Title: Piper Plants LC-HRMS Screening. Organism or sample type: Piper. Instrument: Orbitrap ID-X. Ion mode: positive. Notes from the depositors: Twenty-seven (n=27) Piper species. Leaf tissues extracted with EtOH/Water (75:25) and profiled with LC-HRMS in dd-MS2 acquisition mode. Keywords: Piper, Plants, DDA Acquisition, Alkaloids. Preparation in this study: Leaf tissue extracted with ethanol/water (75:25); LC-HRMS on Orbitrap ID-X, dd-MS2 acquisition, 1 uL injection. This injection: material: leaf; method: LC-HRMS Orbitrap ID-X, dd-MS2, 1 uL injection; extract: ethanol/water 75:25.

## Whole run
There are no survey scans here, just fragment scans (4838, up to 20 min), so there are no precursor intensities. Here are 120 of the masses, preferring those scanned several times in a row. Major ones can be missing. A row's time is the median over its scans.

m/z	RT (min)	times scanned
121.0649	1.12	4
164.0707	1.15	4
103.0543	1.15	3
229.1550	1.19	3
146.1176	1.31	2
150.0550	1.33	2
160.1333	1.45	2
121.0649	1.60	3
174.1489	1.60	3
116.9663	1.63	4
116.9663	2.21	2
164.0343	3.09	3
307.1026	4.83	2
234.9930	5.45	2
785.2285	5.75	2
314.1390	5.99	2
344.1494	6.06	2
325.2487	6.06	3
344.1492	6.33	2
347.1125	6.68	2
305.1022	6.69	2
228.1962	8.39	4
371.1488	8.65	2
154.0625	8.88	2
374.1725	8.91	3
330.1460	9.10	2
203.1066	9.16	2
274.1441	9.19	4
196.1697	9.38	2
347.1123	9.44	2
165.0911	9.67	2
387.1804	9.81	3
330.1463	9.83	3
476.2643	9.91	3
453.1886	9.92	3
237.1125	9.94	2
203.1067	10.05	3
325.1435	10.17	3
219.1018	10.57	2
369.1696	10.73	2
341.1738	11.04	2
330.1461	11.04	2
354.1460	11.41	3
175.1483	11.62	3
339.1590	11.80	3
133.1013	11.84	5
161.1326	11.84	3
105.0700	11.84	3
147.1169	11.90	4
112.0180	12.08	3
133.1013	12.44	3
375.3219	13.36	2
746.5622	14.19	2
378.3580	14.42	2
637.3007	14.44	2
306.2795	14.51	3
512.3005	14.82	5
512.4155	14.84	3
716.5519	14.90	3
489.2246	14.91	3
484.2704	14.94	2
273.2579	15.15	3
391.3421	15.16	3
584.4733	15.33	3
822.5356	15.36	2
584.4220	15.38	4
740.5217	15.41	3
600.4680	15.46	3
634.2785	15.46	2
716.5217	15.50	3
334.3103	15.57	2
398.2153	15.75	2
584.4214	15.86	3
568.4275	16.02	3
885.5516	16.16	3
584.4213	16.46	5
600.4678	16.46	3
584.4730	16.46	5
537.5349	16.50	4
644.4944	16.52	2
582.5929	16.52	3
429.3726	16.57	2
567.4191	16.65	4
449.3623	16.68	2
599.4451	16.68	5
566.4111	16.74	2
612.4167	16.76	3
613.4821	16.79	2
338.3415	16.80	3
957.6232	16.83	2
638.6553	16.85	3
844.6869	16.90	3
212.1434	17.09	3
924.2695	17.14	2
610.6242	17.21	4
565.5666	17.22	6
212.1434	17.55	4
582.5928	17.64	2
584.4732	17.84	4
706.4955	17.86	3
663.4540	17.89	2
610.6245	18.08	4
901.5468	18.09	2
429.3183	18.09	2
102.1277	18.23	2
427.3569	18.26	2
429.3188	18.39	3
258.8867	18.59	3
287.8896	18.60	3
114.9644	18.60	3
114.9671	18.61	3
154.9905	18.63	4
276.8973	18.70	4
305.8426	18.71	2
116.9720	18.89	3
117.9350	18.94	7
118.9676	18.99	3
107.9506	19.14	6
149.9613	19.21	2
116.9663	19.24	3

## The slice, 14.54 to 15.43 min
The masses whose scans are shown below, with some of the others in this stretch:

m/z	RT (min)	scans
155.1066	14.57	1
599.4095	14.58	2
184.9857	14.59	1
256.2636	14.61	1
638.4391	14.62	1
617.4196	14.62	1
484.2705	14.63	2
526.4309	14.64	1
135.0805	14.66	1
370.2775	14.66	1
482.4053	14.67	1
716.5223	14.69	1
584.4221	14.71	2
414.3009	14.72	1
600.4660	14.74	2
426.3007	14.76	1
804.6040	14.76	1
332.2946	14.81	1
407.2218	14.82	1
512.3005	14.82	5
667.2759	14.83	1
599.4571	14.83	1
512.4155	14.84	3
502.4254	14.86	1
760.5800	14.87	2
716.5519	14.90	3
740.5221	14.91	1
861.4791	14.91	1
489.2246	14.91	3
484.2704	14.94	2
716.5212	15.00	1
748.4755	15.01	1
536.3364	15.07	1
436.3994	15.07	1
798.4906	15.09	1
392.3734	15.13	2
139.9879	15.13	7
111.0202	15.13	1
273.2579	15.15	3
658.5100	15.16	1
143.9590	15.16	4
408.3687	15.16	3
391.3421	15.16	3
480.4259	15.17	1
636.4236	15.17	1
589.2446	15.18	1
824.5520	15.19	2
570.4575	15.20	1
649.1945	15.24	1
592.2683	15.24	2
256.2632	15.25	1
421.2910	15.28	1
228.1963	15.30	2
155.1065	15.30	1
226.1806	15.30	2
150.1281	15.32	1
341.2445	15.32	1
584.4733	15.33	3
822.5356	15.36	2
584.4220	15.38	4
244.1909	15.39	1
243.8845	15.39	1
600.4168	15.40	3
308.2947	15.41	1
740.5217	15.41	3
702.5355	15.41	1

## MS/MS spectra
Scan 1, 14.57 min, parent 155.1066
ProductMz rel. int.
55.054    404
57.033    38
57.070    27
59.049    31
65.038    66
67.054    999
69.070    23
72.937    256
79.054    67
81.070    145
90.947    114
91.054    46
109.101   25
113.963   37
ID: Likely formula C9H14O2 ([M+H]+, ion C9H15O2+).
Peaks: m/z 55.054 C4H7+; m/z 65.038 C5H5+ (loss of C4H10O2); m/z 67.054 C5H7+ (loss of C4H8O2); m/z 79.054 C6H7+ (loss of C3H8O2); m/z 81.070 C6H9+ (loss of C3H6O2); m/z 91.054 C7H7+

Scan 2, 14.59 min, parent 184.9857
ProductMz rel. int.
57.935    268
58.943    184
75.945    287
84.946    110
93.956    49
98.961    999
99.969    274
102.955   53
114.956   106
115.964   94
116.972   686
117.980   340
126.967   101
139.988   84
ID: Reads as inorganic or metal-containing ion.

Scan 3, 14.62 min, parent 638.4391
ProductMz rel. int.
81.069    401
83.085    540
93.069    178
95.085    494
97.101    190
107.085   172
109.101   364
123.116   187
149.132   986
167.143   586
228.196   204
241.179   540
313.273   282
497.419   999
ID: Tentatively the lipid PE 27:0;O (C32H64NO9P, [M+H]+).
Peaks: m/z 81.069 C6H9+; m/z 83.085 C6H11+; m/z 93.069 C7H9+; m/z 95.085 C7H11+; m/z 97.101 C7H13+; m/z 107.085 C8H11+; m/z 109.101 C8H13+; m/z 123.116 C9H15+; m/z 149.132 C11H17+; m/z 167.143 C11H19O+; m/z 228.196 C13H26NO2+; m/z 241.179 C14H25O3+; m/z 313.273 C19H37O3+; m/z 497.419 C30H57O5+

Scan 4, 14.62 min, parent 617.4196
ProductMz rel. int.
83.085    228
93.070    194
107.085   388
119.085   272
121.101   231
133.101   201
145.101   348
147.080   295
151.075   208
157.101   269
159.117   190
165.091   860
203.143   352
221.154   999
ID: Tentative composition C40H57O5+. Likely class: Prenol lipids.
Peaks: m/z 83.085 C6H11+; m/z 93.070 C7H9+; m/z 107.085 C8H11+; m/z 119.085 C9H11+; m/z 121.101 C9H13+; m/z 133.101 C10H13+; m/z 145.101 C11H13+; m/z 147.080 C10H11O+; m/z 151.075 C9H11O2+; m/z 157.101 C12H13+; m/z 159.117 C12H15+; m/z 165.091 C10H13O2+; m/z 203.143 C14H19O+; m/z 221.154 C14H21O2+

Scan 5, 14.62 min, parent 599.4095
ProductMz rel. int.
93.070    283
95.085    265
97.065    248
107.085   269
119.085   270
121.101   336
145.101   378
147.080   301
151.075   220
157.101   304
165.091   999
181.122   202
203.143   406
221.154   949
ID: Tentative composition C40H55O4+.
Peaks: m/z 93.070 C7H9+; m/z 95.085 C7H11+; m/z 97.065 C6H9O+; m/z 107.085 C8H11+; m/z 119.085 C9H11+; m/z 121.101 C9H13+; m/z 145.101 C11H13+; m/z 147.080 C10H11O+; m/z 151.075 C9H11O2+; m/z 157.101 C12H13+; m/z 165.091 C10H13O2+; m/z 181.122 C11H17O2+; m/z 203.143 C14H19O+; m/z 221.154 C14H21O2+

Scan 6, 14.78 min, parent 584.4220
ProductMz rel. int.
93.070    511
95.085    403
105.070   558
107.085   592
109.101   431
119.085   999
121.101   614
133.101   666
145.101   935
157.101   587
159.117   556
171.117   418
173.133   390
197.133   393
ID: Fragments with one fitting formula: 173.133 C13H17+, 171.117 C13H15+, 159.117 C12H15+, 157.101 C12H13+, 145.101 C11H13+, 133.101 C10H13+, 121.101 C9H13+, 119.085 C9H11+, 109.101 C8H13+, 107.085 C8H11+, 105.070 C8H9+, 95.085 C7H11+, 93.070 C7H9+.

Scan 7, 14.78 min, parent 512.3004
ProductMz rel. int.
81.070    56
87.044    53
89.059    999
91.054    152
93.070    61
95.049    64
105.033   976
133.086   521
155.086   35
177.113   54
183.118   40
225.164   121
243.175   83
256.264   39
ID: Fragments with one fitting formula: 133.086 C6H13O3+, 95.049 C6H7O+, 93.070 C7H9+, 91.054 C7H7+, 89.059 C4H9O2+, 87.044 C4H7O2+, 81.070 C6H9+. Often a marker: 133.086 (polyethylene glycol unit), 91.054 (benzyl or tropylium), 89.059 (polyethylene glycol unit); isomers are possible.

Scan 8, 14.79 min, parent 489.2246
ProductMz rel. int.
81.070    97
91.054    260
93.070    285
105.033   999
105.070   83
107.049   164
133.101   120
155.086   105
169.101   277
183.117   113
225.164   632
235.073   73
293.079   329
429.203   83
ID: Likely formula C28H34O6 ([M+Na]+, ion C28H34NaO6+).
Peaks: m/z 81.070 C6H9+; m/z 91.054 C7H7+; m/z 93.070 C7H9+; m/z 105.033 C7H5O+; m/z 105.070 C8H9+; m/z 107.049 C7H7O+; m/z 133.101 C10H13+; m/z 155.086 C12H11+; m/z 169.101 C13H13+; m/z 183.117 C14H15+; m/z 225.164 C17H21+; m/z 235.073 C14H12NaO2+; m/z 293.079 C16H14NaO4+; m/z 429.203 C26H30NaO4+ (loss of C2H4O2)

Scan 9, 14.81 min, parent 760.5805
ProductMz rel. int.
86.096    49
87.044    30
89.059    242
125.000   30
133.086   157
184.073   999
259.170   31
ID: Fragments with one fitting formula: 133.086 C6H13O3+, 89.059 C4H9O2+. Often a marker: 133.086 (polyethylene glycol unit), 89.059 (polyethylene glycol unit); isomers are possible.

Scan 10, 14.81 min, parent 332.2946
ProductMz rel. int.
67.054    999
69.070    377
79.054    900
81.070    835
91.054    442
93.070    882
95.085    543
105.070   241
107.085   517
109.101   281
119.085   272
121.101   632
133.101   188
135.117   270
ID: Tentatively the lipid FA 18:4 amide of isobutylamine (C22H37NO, [M+H]+).
Peaks: m/z 67.054 C5H7+; m/z 69.070 C5H9+; m/z 79.054 C6H7+; m/z 81.070 C6H9+; m/z 91.054 C7H7+; m/z 93.070 C7H9+; m/z 95.085 C7H11+; m/z 105.070 C8H9+; m/z 107.085 C8H11+; m/z 109.101 C8H13+; m/z 119.085 C9H11+; m/z 121.101 C9H13+; m/z 133.101 C10H13+; m/z 135.117 C10H15+

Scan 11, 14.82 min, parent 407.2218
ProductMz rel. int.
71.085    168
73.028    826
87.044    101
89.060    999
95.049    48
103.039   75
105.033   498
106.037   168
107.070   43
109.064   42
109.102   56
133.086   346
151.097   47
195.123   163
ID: Fragments with one fitting formula: 133.086 C6H13O3+, 103.039 C4H7O3+, 89.060 C4H9O2+, 87.044 C4H7O2+, 73.028 C3H5O2+, 71.085 C5H11+. Often a marker: 133.086 (polyethylene glycol unit), 89.060 (polyethylene glycol unit); isomers are possible.

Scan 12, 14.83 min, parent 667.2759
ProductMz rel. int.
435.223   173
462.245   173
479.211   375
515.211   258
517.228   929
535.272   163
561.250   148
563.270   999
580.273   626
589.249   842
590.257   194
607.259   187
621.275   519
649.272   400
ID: Likely formula C37H38N4O8 ([M+H]+, ion C37H39N4O8+).

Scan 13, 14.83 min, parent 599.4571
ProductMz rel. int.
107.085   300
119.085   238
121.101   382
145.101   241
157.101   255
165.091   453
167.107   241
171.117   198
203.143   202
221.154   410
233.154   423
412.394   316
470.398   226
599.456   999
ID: Tentative formulas, best first: C40H59N2O2+, score 0.59. If C40H59N2O2+: peaks explained: 470.398 C31H52NO2+, 412.394 C29H50N+, 233.154 C15H21O2+, 221.154 C14H21O2+, 203.143 C14H19O+, 171.117 C13H15+, 167.107 C10H15O2+, 165.091 C10H13O2+, 157.101 C12H13+, 145.101 C11H13+, 121.101 C9H13+, 119.085 C9H11+, 107.085 C8H11+.

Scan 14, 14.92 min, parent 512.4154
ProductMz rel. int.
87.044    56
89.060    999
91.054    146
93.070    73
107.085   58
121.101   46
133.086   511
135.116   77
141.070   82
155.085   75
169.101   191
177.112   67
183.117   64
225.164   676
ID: Tentative composition C26H58NO8+.
Peaks: m/z 87.044 C4H7O2+; m/z 89.060 C4H9O2+; m/z 91.054 C7H7+; m/z 93.070 C7H9+; m/z 107.085 C8H11+; m/z 121.101 C9H13+; m/z 133.086 C6H13O3+; m/z 135.116 C10H15+; m/z 141.070 C11H9+; m/z 155.085 C12H11+; m/z 169.101 C13H13+; m/z 177.112 C8H17O4+; m/z 183.117 C14H15+; m/z 225.164 C17H21+
Chance of each structure for C26H54O8 [M+NH4]+: Dodecylheptaglycol, CCCCCCCCCCCCOCCOCCOCCOCCOCCOCCOCCO, p=0.22; something else, p=0.78

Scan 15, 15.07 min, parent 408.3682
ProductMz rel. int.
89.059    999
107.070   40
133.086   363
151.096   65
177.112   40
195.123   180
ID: [M+NH4]+ of C22H46O5; a weak lead is 2-[2-[2-(2-tetradecoxyethoxy)ethoxy]ethoxy]ethanol, CCCCCCCCCCCCCCOCCOCCOCCOCCO or something close to it. Likely class: Organooxygen compounds.
Peaks: m/z 151.096 C6H15O4+; m/z 195.123 C8H19O5+

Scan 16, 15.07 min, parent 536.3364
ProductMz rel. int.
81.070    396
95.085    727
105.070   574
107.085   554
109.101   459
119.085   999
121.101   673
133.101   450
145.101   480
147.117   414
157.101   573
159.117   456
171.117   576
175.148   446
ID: Tentative composition C33H46NO5+.
Peaks: m/z 81.070 C6H9+; m/z 95.085 C7H11+; m/z 105.070 C8H9+; m/z 107.085 C8H11+; m/z 109.101 C8H13+; m/z 119.085 C9H11+; m/z 121.101 C9H13+; m/z 133.101 C10H13+; m/z 145.101 C11H13+; m/z 147.117 C11H15+; m/z 157.101 C12H13+; m/z 159.117 C12H15+; m/z 171.117 C13H15+; m/z 175.148 C13H19+

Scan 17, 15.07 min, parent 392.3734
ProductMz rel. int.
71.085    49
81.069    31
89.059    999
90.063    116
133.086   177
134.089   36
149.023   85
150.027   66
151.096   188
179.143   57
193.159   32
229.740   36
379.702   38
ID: [M+NH4]+ of C22H46O4; a weak lead is 2-[2-(2-hexadecoxyethoxy)ethoxy]ethanol, CCCCCCCCCCCCCCCCOCCOCCOCCO or something close to it.
Peaks: m/z 71.085 C5H11+; m/z 151.096 C6H15O4+; m/z 179.143 C12H19O+

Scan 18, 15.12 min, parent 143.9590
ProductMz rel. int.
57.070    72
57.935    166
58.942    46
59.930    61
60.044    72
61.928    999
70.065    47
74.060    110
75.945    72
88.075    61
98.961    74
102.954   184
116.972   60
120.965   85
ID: Reads as inorganic or metal-containing ion.

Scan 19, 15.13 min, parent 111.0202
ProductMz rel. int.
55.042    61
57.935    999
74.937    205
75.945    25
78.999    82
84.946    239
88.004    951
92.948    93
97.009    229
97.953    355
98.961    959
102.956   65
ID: Reads as inorganic or metal-containing ion.

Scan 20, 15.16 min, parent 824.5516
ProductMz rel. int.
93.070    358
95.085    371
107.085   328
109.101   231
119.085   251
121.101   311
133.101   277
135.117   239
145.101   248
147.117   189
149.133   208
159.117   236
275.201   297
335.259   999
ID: Fragments with one fitting formula: 159.117 C12H15+, 149.133 C11H17+, 147.117 C11H15+, 145.101 C11H13+, 135.117 C10H15+, 133.101 C10H13+, 121.101 C9H13+, 119.085 C9H11+, 109.101 C8H13+, 107.085 C8H11+, 95.085 C7H11+, 93.070 C7H9+.

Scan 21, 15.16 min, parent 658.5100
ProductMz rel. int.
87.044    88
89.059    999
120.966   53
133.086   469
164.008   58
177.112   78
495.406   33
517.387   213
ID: Likely formula C33H68O11 ([M+NH4]+, ion C33H72NO11+). Likely class: Organooxygen compounds.
Peaks: m/z 87.044 C4H7O2+; m/z 89.059 C4H9O2+; m/z 133.086 C6H13O3+; m/z 177.112 C8H17O4+
Chance of each structure for C33H68O11 [M+NH4]+: C13-Alcohol-10-ethoxylate, CCCCCCCCCCCCCOCCOCCOCCOCCOCCOCCOCCOCCOCCOCCO, p=0.23; CCCCCCCCCCCC(C)OCCOCCOCCOCCOCCOCCOCCOCCOCCOCCO, p=0.20; CC(C)CCCCCCCCCCOCCOCCOCCOCCOCCOCCOCCOCCOCCOCCO, p=0.05; something else, p=0.52

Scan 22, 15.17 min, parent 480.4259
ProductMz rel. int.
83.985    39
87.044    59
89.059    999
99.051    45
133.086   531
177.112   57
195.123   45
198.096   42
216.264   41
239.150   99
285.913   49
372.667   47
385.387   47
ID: [M+NH4]+ of C26H54O6; a weak lead is 2-[2-[2-[2-(2-hexadecoxyethoxy)ethoxy]ethoxy]ethoxy]ethanol, CCCCCCCCCCCCCCCCOCCOCCOCCOCCOCCO or something close to it.
Peaks: m/z 87.044 C4H7O2+; m/z 195.123 C8H19O5+

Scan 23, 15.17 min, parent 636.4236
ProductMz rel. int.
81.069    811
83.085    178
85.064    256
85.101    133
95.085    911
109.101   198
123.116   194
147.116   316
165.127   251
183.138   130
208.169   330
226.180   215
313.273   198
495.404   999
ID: Tentatively the lipid PE 27:1;O (C32H62NO9P, [M+H]+).
Peaks: m/z 81.069 C6H9+; m/z 83.085 C6H11+; m/z 85.064 C5H9O+; m/z 85.101 C6H13+; m/z 95.085 C7H11+; m/z 109.101 C8H13+; m/z 123.116 C9H15+; m/z 147.116 C11H15+; m/z 165.127 C11H17O+; m/z 183.138 C11H19O2+; m/z 208.169 C13H22NO+; m/z 226.180 C13H24NO2+; m/z 313.273 C19H37O3+; m/z 495.404 C30H55O5+

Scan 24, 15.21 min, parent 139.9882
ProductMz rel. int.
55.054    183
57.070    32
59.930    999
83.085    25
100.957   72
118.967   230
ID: Reads as inorganic or metal-containing ion. This scan alone may not settle the call.

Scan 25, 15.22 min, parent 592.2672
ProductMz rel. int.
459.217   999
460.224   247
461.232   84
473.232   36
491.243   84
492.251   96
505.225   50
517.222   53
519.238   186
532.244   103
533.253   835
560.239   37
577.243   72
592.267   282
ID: Losses from the precursor: C2H4O2 to 532.244, C5H8O4 to 460.224.

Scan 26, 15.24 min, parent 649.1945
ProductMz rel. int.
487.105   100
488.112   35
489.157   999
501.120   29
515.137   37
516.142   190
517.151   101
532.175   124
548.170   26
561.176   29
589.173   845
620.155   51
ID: Losses from the precursor: C2H4O2 to 589.173, C5H8O4 to 517.151.

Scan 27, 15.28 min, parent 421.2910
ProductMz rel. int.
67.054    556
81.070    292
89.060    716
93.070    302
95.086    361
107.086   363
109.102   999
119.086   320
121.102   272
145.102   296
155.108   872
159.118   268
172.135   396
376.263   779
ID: Fragments with one fitting formula: 93.070 C7H9+, 89.060 C4H9O2+, 81.070 C6H9+, 67.054 C5H7+. Often a marker: 89.060 (polyethylene glycol unit); isomers are possible.

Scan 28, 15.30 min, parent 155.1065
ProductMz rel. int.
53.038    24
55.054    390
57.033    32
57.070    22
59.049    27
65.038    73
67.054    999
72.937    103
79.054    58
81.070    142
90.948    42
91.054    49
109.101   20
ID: Likely formula C9H14O2 ([M+H]+, ion C9H15O2+).
Peaks: m/z 55.054 C4H7+; m/z 65.038 C5H5+ (loss of C4H10O2); m/z 67.054 C5H7+ (loss of C4H8O2); m/z 79.054 C6H7+ (loss of C3H8O2); m/z 81.070 C6H9+ (loss of C3H6O2); m/z 91.054 C7H7+

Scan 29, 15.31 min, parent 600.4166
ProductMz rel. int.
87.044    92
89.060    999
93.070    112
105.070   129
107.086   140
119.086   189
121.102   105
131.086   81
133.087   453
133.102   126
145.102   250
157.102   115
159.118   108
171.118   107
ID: Fragments with one fitting formula: 93.070 C7H9+, 89.060 C4H9O2+, 87.044 C4H7O2+. Often a marker: 89.060 (polyethylene glycol unit); isomers are possible.

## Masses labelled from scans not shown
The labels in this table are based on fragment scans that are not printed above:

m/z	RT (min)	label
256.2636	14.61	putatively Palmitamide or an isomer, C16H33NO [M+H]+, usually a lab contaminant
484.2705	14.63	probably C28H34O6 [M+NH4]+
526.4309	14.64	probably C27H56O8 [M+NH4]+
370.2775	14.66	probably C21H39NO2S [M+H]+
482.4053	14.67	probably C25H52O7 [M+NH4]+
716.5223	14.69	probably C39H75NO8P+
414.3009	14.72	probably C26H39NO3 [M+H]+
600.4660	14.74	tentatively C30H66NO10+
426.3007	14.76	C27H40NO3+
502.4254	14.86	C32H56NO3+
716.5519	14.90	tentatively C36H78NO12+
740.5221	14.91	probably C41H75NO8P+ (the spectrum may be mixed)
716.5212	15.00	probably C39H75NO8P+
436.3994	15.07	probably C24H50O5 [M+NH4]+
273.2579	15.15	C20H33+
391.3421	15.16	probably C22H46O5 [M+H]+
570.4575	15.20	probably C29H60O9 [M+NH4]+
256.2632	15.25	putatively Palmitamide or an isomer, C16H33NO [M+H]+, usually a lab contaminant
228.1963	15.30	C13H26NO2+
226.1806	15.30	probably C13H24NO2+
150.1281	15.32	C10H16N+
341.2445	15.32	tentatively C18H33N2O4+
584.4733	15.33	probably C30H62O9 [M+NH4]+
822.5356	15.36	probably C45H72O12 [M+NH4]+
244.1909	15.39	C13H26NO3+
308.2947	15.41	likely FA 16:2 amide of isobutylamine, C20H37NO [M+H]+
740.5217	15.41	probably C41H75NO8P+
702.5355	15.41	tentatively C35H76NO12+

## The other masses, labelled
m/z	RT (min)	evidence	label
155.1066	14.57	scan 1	probably C9H14O2 [M+H]+
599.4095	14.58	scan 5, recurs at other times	tentatively C40H55O4+ (perhaps background, or a peak's tail)
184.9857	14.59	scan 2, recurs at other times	probably an inorganic or metal-containing ion (perhaps background, or a peak's tail)
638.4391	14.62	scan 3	tentatively PE 27:0;O, C32H64NO9P [M+H]+
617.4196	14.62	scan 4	tentatively C40H57O5+
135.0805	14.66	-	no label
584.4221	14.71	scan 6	no label
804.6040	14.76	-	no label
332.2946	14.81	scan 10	tentatively FA 18:4 amide of isobutylamine, C22H37NO [M+H]+
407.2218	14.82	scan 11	no label
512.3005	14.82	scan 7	no label
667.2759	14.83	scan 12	probably C37H38N4O8 [M+H]+
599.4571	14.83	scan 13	no label
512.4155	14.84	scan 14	tentatively C26H58NO8+
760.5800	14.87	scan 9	no label
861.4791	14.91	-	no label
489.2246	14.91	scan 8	probably C28H34O6 [M+Na]+
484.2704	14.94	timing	probably [M+NH4]+ of the molecule that gives 489.2246 (C28H34O6)
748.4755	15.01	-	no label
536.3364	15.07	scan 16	tentatively C33H46NO5+
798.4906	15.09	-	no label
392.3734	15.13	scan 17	tentatively 2-[2-(2-hexadecoxyethoxy)ethoxy]ethanol or an isomer, C22H46O4 [M+NH4]+, usually a lab contaminant
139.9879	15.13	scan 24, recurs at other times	probably an inorganic or metal-containing ion (perhaps background, or a peak's tail)
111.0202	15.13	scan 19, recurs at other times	probably an inorganic or metal-containing ion (perhaps background, or a peak's tail)
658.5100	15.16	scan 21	probably C33H68O11 [M+NH4]+
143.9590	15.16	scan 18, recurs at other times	probably an inorganic or metal-containing ion (perhaps background, or a peak's tail)
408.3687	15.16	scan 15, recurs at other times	tentatively 2-[2-[2-(2-tetradecoxyethoxy)ethoxy]ethoxy]ethanol or an isomer, C22H46O5 [M+NH4]+, usually a lab contaminant (perhaps background, or a peak's tail)
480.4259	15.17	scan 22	tentatively 2-[2-[2-[2-(2-hexadecoxyethoxy)ethoxy]ethoxy]ethoxy]ethanol or an isomer, C26H54O6 [M+NH4]+, usually a lab contaminant
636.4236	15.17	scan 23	tentatively PE 27:1;O, C32H62NO9P [M+H]+
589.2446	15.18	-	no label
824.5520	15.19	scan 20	no label
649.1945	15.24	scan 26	no label
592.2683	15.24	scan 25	no label
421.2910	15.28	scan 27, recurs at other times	no label (perhaps background, or a peak's tail)
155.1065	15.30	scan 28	probably C9H14O2 [M+H]+
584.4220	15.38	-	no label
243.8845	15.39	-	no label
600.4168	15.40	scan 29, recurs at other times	no label (perhaps background, or a peak's tail)

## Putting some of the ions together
- At 14.91 min, 2 masses probably come from one molecule, C28H34O6: 489.2246 [M+Na]+ and 484.2704 [M+NH4]+.